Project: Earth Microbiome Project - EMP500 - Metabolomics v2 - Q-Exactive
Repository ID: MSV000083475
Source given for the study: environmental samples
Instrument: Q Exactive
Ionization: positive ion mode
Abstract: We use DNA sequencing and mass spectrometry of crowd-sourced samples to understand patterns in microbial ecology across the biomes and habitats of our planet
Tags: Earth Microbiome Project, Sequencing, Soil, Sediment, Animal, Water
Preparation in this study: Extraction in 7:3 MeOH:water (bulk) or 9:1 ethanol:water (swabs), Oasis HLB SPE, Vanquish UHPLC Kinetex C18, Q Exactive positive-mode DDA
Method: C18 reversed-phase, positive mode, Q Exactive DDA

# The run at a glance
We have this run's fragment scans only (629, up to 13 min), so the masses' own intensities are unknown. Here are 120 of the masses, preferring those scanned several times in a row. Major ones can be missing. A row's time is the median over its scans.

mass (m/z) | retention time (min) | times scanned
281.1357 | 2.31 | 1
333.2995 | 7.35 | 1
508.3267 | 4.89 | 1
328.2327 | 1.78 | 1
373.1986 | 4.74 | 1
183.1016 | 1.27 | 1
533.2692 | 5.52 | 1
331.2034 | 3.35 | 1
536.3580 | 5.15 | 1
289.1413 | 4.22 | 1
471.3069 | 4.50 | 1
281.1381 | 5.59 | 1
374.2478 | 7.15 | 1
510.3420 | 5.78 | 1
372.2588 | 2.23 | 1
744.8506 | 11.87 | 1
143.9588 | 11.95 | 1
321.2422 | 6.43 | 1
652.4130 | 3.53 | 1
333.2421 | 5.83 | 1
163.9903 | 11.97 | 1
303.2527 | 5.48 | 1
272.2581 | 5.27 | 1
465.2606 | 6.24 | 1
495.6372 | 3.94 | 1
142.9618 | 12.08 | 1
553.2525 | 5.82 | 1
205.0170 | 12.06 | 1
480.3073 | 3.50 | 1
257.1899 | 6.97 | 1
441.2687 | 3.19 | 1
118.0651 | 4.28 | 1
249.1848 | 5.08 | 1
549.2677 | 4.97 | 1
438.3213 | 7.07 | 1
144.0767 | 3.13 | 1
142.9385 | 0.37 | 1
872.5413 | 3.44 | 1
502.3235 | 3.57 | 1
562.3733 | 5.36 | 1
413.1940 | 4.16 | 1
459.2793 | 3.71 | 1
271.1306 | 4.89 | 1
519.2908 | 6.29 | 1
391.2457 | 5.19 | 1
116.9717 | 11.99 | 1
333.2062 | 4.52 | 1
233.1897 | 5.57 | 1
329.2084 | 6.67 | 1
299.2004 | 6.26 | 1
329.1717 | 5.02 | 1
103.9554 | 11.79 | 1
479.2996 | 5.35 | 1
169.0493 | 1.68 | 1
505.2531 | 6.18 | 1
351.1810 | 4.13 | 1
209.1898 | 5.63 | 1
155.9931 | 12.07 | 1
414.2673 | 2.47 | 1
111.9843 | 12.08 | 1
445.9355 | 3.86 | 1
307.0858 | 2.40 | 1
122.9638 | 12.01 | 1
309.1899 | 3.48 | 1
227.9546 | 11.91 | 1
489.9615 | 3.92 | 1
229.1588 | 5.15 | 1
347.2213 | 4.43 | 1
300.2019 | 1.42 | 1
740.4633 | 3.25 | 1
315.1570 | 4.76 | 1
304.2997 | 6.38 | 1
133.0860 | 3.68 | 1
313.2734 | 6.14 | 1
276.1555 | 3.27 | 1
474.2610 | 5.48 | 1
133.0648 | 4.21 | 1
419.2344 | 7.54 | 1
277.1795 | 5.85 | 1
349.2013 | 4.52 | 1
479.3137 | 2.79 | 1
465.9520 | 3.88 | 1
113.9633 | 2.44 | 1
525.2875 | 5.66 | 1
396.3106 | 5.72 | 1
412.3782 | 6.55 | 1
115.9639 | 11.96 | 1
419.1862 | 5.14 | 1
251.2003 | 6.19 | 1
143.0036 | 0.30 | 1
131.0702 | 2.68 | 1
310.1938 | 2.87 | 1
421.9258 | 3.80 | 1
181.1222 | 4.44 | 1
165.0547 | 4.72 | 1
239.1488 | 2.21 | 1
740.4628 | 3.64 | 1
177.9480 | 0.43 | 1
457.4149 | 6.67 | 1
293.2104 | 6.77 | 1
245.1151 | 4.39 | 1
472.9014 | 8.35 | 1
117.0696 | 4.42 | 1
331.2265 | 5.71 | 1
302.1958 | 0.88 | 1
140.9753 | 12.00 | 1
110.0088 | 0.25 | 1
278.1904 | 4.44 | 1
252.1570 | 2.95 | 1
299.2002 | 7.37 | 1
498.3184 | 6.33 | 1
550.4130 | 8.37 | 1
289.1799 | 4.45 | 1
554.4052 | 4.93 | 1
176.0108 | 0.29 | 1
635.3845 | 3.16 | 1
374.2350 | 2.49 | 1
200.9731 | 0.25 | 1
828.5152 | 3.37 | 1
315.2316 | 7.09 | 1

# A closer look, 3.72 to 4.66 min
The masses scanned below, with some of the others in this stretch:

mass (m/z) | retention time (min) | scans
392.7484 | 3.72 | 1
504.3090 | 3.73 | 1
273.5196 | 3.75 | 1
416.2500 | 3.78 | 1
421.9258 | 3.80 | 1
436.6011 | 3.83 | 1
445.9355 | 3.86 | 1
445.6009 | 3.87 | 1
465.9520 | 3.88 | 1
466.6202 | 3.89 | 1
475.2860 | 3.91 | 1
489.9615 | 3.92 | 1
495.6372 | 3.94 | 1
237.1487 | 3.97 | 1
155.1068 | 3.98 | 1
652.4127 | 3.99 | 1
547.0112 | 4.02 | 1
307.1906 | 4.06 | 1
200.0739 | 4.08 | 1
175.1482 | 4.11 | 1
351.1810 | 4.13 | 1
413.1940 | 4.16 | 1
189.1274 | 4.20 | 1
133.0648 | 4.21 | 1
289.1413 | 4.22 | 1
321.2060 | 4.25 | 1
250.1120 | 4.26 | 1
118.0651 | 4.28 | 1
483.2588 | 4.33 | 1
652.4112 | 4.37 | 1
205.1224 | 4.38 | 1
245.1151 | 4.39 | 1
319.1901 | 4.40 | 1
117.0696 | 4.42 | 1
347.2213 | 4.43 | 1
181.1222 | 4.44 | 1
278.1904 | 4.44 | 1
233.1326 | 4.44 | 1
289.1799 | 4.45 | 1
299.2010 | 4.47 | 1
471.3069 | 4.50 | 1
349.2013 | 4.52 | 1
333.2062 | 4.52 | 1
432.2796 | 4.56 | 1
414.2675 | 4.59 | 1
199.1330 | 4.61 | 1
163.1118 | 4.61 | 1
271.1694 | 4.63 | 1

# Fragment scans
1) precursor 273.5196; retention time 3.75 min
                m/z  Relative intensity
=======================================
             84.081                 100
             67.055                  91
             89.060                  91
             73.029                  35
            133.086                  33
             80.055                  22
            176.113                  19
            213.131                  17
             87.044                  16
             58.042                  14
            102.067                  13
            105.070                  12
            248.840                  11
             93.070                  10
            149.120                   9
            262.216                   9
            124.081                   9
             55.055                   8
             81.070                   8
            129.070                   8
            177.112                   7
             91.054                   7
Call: Small ions: 73.029 C3H5O2+, 67.055 C5H7+, 55.055 C4H7+. No confident formula. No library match.

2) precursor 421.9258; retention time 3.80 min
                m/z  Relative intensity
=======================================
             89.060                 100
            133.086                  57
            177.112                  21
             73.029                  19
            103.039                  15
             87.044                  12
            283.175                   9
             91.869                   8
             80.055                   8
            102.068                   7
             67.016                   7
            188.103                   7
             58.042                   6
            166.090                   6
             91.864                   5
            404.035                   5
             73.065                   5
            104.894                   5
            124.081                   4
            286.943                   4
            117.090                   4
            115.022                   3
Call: Small ions: 133.086 C6H13O3+, 103.039 C4H7O3+, 89.060 C4H9O2+, 87.044 C4H7O2+, 73.029 C3H5O2+. No confident formula. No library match.

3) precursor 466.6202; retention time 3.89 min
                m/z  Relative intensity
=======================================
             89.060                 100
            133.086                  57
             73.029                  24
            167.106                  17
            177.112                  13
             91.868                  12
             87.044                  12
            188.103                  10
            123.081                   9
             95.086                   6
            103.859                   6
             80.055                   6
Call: Small ions: 133.086 C6H13O3+, 95.086 C7H11+, 89.060 C4H9O2+, 87.044 C4H7O2+, 73.029 C3H5O2+. No confident formula. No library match.

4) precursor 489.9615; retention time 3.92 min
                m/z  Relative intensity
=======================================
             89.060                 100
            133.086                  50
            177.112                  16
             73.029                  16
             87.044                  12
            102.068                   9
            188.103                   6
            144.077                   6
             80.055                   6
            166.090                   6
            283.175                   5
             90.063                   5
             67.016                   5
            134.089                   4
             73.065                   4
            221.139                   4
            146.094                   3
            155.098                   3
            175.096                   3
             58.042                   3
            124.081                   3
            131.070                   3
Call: Small ions: 144.077 C5H10N3O2+, 133.086 C6H13O3+, 89.060 C4H9O2+, 87.044 C4H7O2+, 73.029 C3H5O2+. No confident formula. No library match.

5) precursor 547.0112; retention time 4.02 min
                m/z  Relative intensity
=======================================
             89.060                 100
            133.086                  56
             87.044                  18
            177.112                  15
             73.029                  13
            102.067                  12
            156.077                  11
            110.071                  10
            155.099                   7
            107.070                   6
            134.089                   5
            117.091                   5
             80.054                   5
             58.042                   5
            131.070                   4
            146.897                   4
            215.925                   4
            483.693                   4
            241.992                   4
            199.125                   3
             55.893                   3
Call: Small ions: 156.077 C6H10N3O2+, 133.086 C6H13O3+, 110.071 C5H8N3+, 107.070 C4H11O3+, 89.060 C4H9O2+, 87.044 C4H7O2+, 73.029 C3H5O2+. No confident formula. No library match.

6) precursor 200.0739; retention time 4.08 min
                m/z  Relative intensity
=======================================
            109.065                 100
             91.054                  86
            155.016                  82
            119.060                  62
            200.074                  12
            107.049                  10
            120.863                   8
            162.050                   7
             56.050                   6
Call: The ion is C9H14NO2S+. Confidence 1.00. Likely class: Benzene and substituted derivatives.
Annotated peaks: 56.050: C3H6N+ loss of C6H8O2S; 91.054: C7H7+ loss of C2H7NO2S; 107.049: C7H7O+ loss of C2H7NOS; 109.065: C7H9O+ loss of C2H5NOS; 155.016: C7H7O2S+ loss of C2H7N; 200.074: C9H14NO2S+ (precursor)

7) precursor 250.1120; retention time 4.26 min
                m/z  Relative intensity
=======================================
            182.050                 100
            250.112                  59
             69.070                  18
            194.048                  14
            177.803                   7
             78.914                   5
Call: C11H16N5S+; most likely C11H15N5S as [M+H]+. No structure assigned. Confidence 0.97.
Ranked candidates for C11H15N5S [M+H]+: N-(3-methylbut-2-enyl)-2-methylsulfanyl-7H-purin-6-amine, CSc1nc(NCC=C(C)C)c2[nH]cnc2n1: 22%; something else: 78%
Annotated peaks: 69.070: C5H9+ loss of C6H7N5S; 182.050: C6H8N5S+ loss of C5H8; 250.112: C11H16N5S+ (precursor)

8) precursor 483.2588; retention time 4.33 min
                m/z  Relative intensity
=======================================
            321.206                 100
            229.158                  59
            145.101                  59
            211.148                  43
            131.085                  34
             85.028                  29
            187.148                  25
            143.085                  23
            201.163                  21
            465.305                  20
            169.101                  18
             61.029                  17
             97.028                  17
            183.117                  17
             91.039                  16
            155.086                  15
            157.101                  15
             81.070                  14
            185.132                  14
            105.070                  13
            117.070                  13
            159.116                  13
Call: The ion is C25H39O9+. Confidence 0.98.
Annotated peaks: 61.029: C2H5O2+; 81.070: C6H9+; 85.028: C4H5O2+; 91.039: C3H7O3+; 97.028: C5H5O2+; 105.070: C8H9+; 117.070: C9H9+; 131.085: C10H11+; 143.085: C11H11+; 145.101: C11H13+; 155.086: C12H11+; 157.101: C12H13+; 159.116: C12H15+; 169.101: C13H13+; 183.117: C14H15+; 185.132: C14H17+; 187.148: C14H19+; 201.163: C15H21+; 211.148: C16H19+; 229.158: C16H21O+; 321.206: C19H29O4+ loss of C6H10O5

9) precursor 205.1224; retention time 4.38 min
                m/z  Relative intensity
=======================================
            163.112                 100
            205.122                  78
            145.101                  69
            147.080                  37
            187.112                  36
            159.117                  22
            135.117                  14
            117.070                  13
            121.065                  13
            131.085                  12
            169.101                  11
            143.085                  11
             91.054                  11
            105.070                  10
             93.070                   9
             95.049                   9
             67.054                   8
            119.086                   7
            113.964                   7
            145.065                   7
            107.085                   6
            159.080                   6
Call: The ion is C13H17O2+. Confidence 1.00.
Annotated peaks: 67.054: C5H7+ loss of C8H10O2; 91.054: C7H7+ loss of C6H10O2; 93.070: C7H9+ loss of C6H8O2; 95.049: C6H7O+ loss of C7H10O; 105.070: C8H9+ loss of C5H8O2; 107.085: C8H11+ loss of C5H6O2; 117.070: C9H9+ loss of C4H8O2; 119.086: C9H11+ loss of C4H6O2; 121.065: C8H9O+ loss of C5H8O; 131.085: C10H11+ loss of C3H6O2; 135.117: C10H15+ loss of C3H2O2; 143.085: C11H11+ loss of C2H6O2; 145.065: C10H9O+ loss of C3H8O; 145.101: C11H13+ loss of C2H4O2; 147.080: C10H11O+ loss of C3H6O; 159.080: C11H11O+ loss of C2H6O; 159.117: C12H15+ loss of CH2O2; 163.112: C11H15O+ loss of C2H2O; 169.101: C13H13+ loss of 2 H2O; 187.112: C13H15O+ loss of H2O; 205.122: C13H17O2+ (precursor)

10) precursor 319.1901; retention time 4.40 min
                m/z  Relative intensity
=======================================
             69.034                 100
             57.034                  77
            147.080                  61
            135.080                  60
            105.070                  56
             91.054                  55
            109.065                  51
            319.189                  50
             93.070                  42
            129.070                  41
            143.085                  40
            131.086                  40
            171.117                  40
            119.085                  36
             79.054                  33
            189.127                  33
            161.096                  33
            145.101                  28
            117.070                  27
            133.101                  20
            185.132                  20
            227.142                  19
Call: The ion is C19H27O4+. Confidence 1.00.
Annotated peaks: 57.034: C3H5O+; 69.034: C4H5O+; 79.054: C6H7+; 91.054: C7H7+; 93.070: C7H9+; 105.070: C8H9+; 109.065: C7H9O+; 117.070: C9H9+; 119.085: C9H11+; 129.070: C10H9+ loss of C9H18O4; 131.086: C10H11+ loss of C9H16O4; 133.101: C10H13+ loss of C9H14O4; 135.080: C9H11O+ loss of C10H16O3; 143.085: C11H11+ loss of C8H16O4; 145.101: C11H13+ loss of C8H14O4; 147.080: C10H11O+ loss of C9H16O3; 161.096: C11H13O+ loss of C8H14O3; 171.117: C13H15+ loss of C6H12O4; 185.132: C14H17+ loss of C5H10O4; 189.127: C13H17O+ loss of C6H10O3; 227.142: C16H19O+ loss of C3H8O3; 319.189: C19H27O4+ (precursor)

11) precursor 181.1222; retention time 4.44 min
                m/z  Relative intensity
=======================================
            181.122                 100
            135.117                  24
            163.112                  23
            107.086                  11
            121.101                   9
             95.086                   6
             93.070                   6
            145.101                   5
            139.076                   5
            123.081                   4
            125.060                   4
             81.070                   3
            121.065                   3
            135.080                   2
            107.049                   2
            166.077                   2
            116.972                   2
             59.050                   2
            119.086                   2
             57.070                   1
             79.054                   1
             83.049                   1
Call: [M+H]+ of Dihydroactinidiolide (C11H16O2); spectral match. CC1(C)CCCC2(C)OC(=O)C=C12. Class: Benzofurans.
Annotated peaks: 57.070: C4H9+ loss of C7H8O2; 59.050: C3H7O+ loss of C8H10O; 79.054: C6H7+ loss of C5H10O2; 81.070: C6H9+ loss of C5H8O2; 93.070: C7H9+ loss of C4H8O2; 95.086: C7H11+ loss of C4H6O2; 107.049: C7H7O+ loss of C4H10O; 107.086: C8H11+ loss of C3H6O2; 119.086: C9H11+ loss of C2H6O2; 121.065: C8H9O+ loss of C3H8O; 121.101: C9H13+ loss of C2H4O2; 123.081: C8H11O+ loss of C3H6O; 125.060: C7H9O2+ loss of C4H8; 135.117: C10H15+ loss of CH2O2; 139.076: C8H11O2+ loss of C3H6; 145.101: C11H13+ loss of 2 H2O; 163.112: C11H15O+ loss of H2O; 181.122: C11H17O2+ (precursor)

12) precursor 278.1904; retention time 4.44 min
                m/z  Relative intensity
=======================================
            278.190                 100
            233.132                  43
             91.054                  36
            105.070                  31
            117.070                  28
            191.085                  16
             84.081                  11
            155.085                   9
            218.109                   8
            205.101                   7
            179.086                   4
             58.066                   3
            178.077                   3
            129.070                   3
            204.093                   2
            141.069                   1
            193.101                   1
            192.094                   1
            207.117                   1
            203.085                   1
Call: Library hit: Amitriptyline; C20H23N; [M+H]+; CN(C)CCC=C1c2ccccc2CCc2ccccc21. Class: Dibenzocycloheptenes.
Annotated peaks: 58.066: C3H8N+ dimethyliminium; 84.081: C5H10N+ loss of C15H14; 91.054: C7H7+ benzyl/tropylium; 105.070: C8H9+ loss of C12H15N; 117.070: C9H9+ loss of C11H15N; 129.070: C10H9+ loss of C10H15N; 141.069: C11H9+ loss of C9H15N; 155.085: C12H11+ loss of C8H13N; 179.086: C14H11+ loss of C6H13N; 191.085: C15H11+ loss of C5H13N; 193.101: C15H13+ loss of C5H11N; 205.101: C16H13+ from *C=C1c2ccccc2CCc2ccccc21; 207.117: C16H15+ from *C=C1c2ccccc2CCc2ccccc21; 218.109: C17H14+•; 233.132: C18H17+ loss of C2H7N; 278.190: C20H24N+ (precursor)

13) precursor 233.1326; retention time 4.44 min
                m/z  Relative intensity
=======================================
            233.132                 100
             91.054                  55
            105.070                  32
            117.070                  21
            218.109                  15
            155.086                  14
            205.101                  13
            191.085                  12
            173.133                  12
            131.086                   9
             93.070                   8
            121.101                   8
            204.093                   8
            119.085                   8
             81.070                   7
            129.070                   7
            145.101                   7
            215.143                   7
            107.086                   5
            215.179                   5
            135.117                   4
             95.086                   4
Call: The ion is C18H17+. Confidence 1.00.
Annotated peaks: 81.070: C6H9+ loss of C12H8; 91.054: C7H7+ loss of C11H10; 93.070: C7H9+ loss of C11H8; 95.086: C7H11+ loss of C11H6; 105.070: C8H9+ loss of C10H8; 107.086: C8H11+ loss of C10H6; 117.070: C9H9+ loss of C9H8; 119.085: C9H11+ loss of C9H6; 129.070: C10H9+ loss of C8H8; 131.086: C10H11+ loss of C8H6; 145.101: C11H13+ loss of C7H4; 155.086: C12H11+ loss of C6H6; 191.085: C15H11+ loss of C3H6; 204.093: C16H12+•; 205.101: C16H13+ loss of C2H4; 218.109: C17H14+•; 233.132: C18H17+ (precursor)

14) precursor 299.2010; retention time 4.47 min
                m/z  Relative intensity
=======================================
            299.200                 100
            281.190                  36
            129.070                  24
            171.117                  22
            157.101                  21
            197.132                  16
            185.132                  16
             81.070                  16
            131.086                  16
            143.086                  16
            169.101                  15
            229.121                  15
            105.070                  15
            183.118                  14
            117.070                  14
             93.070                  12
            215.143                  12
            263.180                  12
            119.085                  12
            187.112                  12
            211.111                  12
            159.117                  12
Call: The ion is C20H27O2+. Confidence 1.00.
Annotated peaks: 81.070: C6H9+; 93.070: C7H9+; 105.070: C8H9+ loss of C12H18O2; 117.070: C9H9+ loss of C11H18O2; 119.085: C9H11+ loss of C11H16O2; 129.070: C10H9+ loss of C10H18O2; 131.086: C10H11+ loss of C10H16O2; 143.086: C11H11+ loss of C9H16O2; 157.101: C12H13+ loss of C8H14O2; 159.117: C12H15+ loss of C8H12O2; 169.101: C13H13+ loss of C7H14O2; 171.117: C13H15+ loss of C7H12O2; 183.118: C14H15+ loss of C6H12O2; 185.132: C14H17+ loss of C6H10O2; 187.112: C13H15O+ loss of C7H12O; 197.132: C15H17+ loss of C5H10O2; 211.111: C15H15O+ loss of C5H12O; 215.143: C15H19O+ loss of C5H8O; 229.121: C15H17O2+ loss of C5H10; 263.180: C20H23+ loss of 2 H2O; 281.190: C20H25O+ loss of H2O; 299.200: C20H27O2+ (precursor)

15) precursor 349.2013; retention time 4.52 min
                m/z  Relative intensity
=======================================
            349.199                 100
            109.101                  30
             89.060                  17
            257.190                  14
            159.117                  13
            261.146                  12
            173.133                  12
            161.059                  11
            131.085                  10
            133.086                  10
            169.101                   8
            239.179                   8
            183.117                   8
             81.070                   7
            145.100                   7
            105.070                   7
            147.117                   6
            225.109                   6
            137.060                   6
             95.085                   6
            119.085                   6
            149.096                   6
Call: Best ion formula, uncertain: C20H29O5+. Confidence 0.79.
Annotated peaks: 81.070: C6H9+; 95.085: C7H11+; 105.070: C8H9+; 109.101: C8H13+; 119.085: C9H11+; 131.085: C10H11+; 137.060: C8H9O2+; 145.100: C11H13+; 147.117: C11H15+; 149.096: C10H13O+; 159.117: C12H15+ loss of C8H14O5; 161.059: C10H9O2+ loss of C10H20O3; 169.101: C13H13+ loss of C7H16O5; 173.133: C13H17+ loss of C7H12O5; 183.117: C14H15+ loss of C6H14O5; 239.179: C18H23+ loss of C2H6O5; 257.190: C18H25O+ loss of C2H4O4; 349.199: C20H29O5+ (precursor)

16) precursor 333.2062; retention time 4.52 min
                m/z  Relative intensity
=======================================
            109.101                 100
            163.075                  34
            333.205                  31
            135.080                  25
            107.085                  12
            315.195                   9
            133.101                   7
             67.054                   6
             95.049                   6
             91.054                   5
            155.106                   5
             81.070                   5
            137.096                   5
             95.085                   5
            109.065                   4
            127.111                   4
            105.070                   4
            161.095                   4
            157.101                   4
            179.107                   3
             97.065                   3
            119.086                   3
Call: The ion is C20H29O4+. Confidence 1.00.
Annotated peaks: 67.054: C5H7+; 81.070: C6H9+; 91.054: C7H7+; 95.049: C6H7O+; 95.085: C7H11+; 107.085: C8H11+; 109.065: C7H9O+; 109.101: C8H13+; 133.101: C10H13+; 135.080: C9H11O+ loss of C11H18O3; 137.096: C9H13O+ loss of C11H16O3; 155.106: C9H15O2+ loss of C11H14O2; 163.075: C10H11O2+ loss of C10H18O2; 315.195: C20H27O3+ loss of H2O; 333.205: C20H29O4+ (precursor)

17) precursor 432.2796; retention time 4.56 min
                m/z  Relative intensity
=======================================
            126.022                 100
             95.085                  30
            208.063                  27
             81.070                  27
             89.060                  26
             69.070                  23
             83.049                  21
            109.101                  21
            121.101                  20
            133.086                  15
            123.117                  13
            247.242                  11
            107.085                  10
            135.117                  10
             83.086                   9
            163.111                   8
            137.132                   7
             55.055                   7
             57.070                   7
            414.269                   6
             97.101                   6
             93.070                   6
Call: C22H42NO5S+; most likely C22H41NO5S as [M+H]+. No structure assigned. Confidence 0.80.
Annotated peaks: 55.055: C4H7+; 57.070: C4H9+; 69.070: C5H9+; 81.070: C6H9+; 83.049: C5H7O+; 83.086: C6H11+; 93.070: C7H9+; 95.085: C7H11+; 97.101: C7H13+; 107.085: C8H11+; 109.101: C8H13+; 121.101: C9H13+; 123.117: C9H15+; 126.022: C2H8NO3S+; 135.117: C10H15+; 137.132: C10H17+; 163.111: C11H15O+; 208.063: C7H14NO4S+; 247.242: C18H31+ loss of C4H11NO5S

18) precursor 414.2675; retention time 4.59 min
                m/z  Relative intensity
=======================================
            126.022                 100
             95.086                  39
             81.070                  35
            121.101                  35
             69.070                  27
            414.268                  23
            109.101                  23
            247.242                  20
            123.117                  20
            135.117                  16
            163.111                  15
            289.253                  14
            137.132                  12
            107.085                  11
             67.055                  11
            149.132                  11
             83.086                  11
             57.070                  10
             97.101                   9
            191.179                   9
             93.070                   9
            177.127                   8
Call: A weak lead: FA 20:3 amide of taurine, C22H39NO4S, [M+H]+. Confidence 0.63.
Annotated peaks: 57.070: C4H9+; 67.055: C5H7+; 69.070: C5H9+; 81.070: C6H9+; 83.086: C6H11+; 93.070: C7H9+; 95.086: C7H11+; 97.101: C7H13+; 107.085: C8H11+; 109.101: C8H13+; 121.101: C9H13+; 123.117: C9H15+; 126.022: C2H8NO3S+; 135.117: C10H15+; 137.132: C10H17+; 149.132: C11H17+; 163.111: C11H15O+; 177.127: C12H17O+; 191.179: C14H23+; 247.242: C18H31+ loss of C4H9NO4S; 289.253: C20H33O+ loss of C2H7NO3S; 414.268: C22H40NO4S+ (precursor)

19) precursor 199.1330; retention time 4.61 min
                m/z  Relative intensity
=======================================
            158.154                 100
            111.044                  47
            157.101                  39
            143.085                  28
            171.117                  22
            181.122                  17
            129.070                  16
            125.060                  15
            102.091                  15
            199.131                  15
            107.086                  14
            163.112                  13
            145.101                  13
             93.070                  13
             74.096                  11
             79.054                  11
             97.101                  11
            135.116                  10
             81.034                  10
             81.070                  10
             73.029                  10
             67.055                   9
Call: The ion is C11H19O3+.

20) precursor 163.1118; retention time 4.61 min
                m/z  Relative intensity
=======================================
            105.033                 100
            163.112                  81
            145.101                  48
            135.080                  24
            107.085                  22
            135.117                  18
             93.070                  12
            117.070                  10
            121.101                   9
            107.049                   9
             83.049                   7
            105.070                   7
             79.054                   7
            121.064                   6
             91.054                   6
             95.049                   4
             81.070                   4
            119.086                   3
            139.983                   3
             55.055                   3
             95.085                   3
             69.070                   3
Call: The ion is C11H15O+. Confidence 1.00.
Annotated peaks: 79.054: C6H7+ loss of C5H8O; 83.049: C5H7O+ loss of C6H8; 91.054: C7H7+ loss of C4H8O; 93.070: C7H9+ loss of C4H6O; 95.049: C6H7O+ loss of C5H8; 105.033: C7H5O+ loss of C4H10; 105.070: C8H9+ loss of C3H6O; 107.049: C7H7O+ loss of C4H8; 107.085: C8H11+ loss of C3H4O; 117.070: C9H9+ loss of C2H6O; 121.064: C8H9O+ loss of C3H6; 121.101: C9H13+ loss of C2H2O; 135.080: C9H11O+ loss of C2H4; 135.117: C10H15+ loss of CO; 145.101: C11H13+ loss of H2O; 163.112: C11H15O+ (precursor)

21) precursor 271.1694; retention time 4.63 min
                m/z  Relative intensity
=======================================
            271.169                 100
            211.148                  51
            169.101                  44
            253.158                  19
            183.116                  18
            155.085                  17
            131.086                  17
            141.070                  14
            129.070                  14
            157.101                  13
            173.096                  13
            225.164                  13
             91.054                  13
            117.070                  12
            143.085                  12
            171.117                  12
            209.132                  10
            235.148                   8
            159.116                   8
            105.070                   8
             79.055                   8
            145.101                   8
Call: The ion is C18H23O2+. Confidence 1.00.
Annotated peaks: 79.055: C6H7+ loss of C12H16O2; 91.054: C7H7+ loss of C11H16O2; 105.070: C8H9+ loss of C10H14O2; 117.070: C9H9+ loss of C9H14O2; 129.070: C10H9+ loss of C8H14O2; 131.086: C10H11+ loss of C8H12O2; 141.070: C11H9+ loss of C7H14O2; 143.085: C11H11+ loss of C7H12O2; 145.101: C11H13+ loss of C7H10O2; 155.085: C12H11+ loss of C6H12O2; 157.101: C12H13+ loss of C6H10O2; 159.116: C12H15+ loss of C6H8O2; 169.101: C13H13+ loss of C5H10O2; 171.117: C13H15+ loss of C5H8O2; 173.096: C12H13O+ loss of C6H10O; 183.116: C14H15+ loss of C4H8O2; 209.132: C16H17+ loss of C2H6O2; 211.148: C16H19+ loss of C2H4O2; 225.164: C17H21+ loss of CH2O2; 235.148: C18H19+ loss of 2 H2O; 253.158: C18H21O+ loss of H2O; 271.169: C18H23O2+ (precursor)

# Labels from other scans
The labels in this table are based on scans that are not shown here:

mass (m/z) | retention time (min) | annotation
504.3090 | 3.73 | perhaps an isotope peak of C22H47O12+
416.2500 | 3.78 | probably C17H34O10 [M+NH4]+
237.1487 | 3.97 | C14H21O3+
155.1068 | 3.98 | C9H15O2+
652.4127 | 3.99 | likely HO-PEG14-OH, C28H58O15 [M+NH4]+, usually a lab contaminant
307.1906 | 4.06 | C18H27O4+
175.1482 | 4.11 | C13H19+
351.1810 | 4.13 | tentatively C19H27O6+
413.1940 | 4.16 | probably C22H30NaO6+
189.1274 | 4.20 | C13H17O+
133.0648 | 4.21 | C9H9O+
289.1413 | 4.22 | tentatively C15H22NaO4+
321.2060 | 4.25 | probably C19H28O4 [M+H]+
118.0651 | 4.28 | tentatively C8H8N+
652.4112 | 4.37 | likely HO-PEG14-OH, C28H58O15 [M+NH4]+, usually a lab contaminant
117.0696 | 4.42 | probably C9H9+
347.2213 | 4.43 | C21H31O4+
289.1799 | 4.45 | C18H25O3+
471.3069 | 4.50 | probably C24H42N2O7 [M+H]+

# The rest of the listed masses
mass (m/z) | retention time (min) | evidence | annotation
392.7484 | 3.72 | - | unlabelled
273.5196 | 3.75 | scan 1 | unlabelled
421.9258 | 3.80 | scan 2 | unlabelled
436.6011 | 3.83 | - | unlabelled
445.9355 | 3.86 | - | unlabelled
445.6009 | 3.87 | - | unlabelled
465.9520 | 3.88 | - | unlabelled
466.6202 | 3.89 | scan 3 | unlabelled
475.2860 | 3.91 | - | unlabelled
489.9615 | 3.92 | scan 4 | unlabelled
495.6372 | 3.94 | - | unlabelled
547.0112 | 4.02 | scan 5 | unlabelled
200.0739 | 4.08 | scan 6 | C9H14NO2S+
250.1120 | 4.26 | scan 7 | probably C11H15N5S [M+H]+
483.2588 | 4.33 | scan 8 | C25H39O9+
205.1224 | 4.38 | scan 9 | C13H17O2+
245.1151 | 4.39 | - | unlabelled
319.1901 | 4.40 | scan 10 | C19H27O4+
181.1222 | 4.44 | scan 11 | putatively Dihydroactinidiolide, C11H16O2 [M+H]+
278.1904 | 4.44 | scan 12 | putatively Amitriptyline, C20H23N [M+H]+
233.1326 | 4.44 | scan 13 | C18H17+
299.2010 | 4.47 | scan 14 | C20H27O2+
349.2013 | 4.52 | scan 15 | tentatively C20H29O5+
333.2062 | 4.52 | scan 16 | C20H29O4+
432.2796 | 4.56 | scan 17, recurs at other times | probably C22H41NO5S [M+H]+ (perhaps background, or a peak's tail)
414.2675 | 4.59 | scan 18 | tentatively FA 20:3 amide of taurine, C22H39NO4S [M+H]+
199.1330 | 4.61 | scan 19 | probably C11H19O3+
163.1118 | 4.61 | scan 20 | C11H15O+
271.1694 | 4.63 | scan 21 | C18H23O2+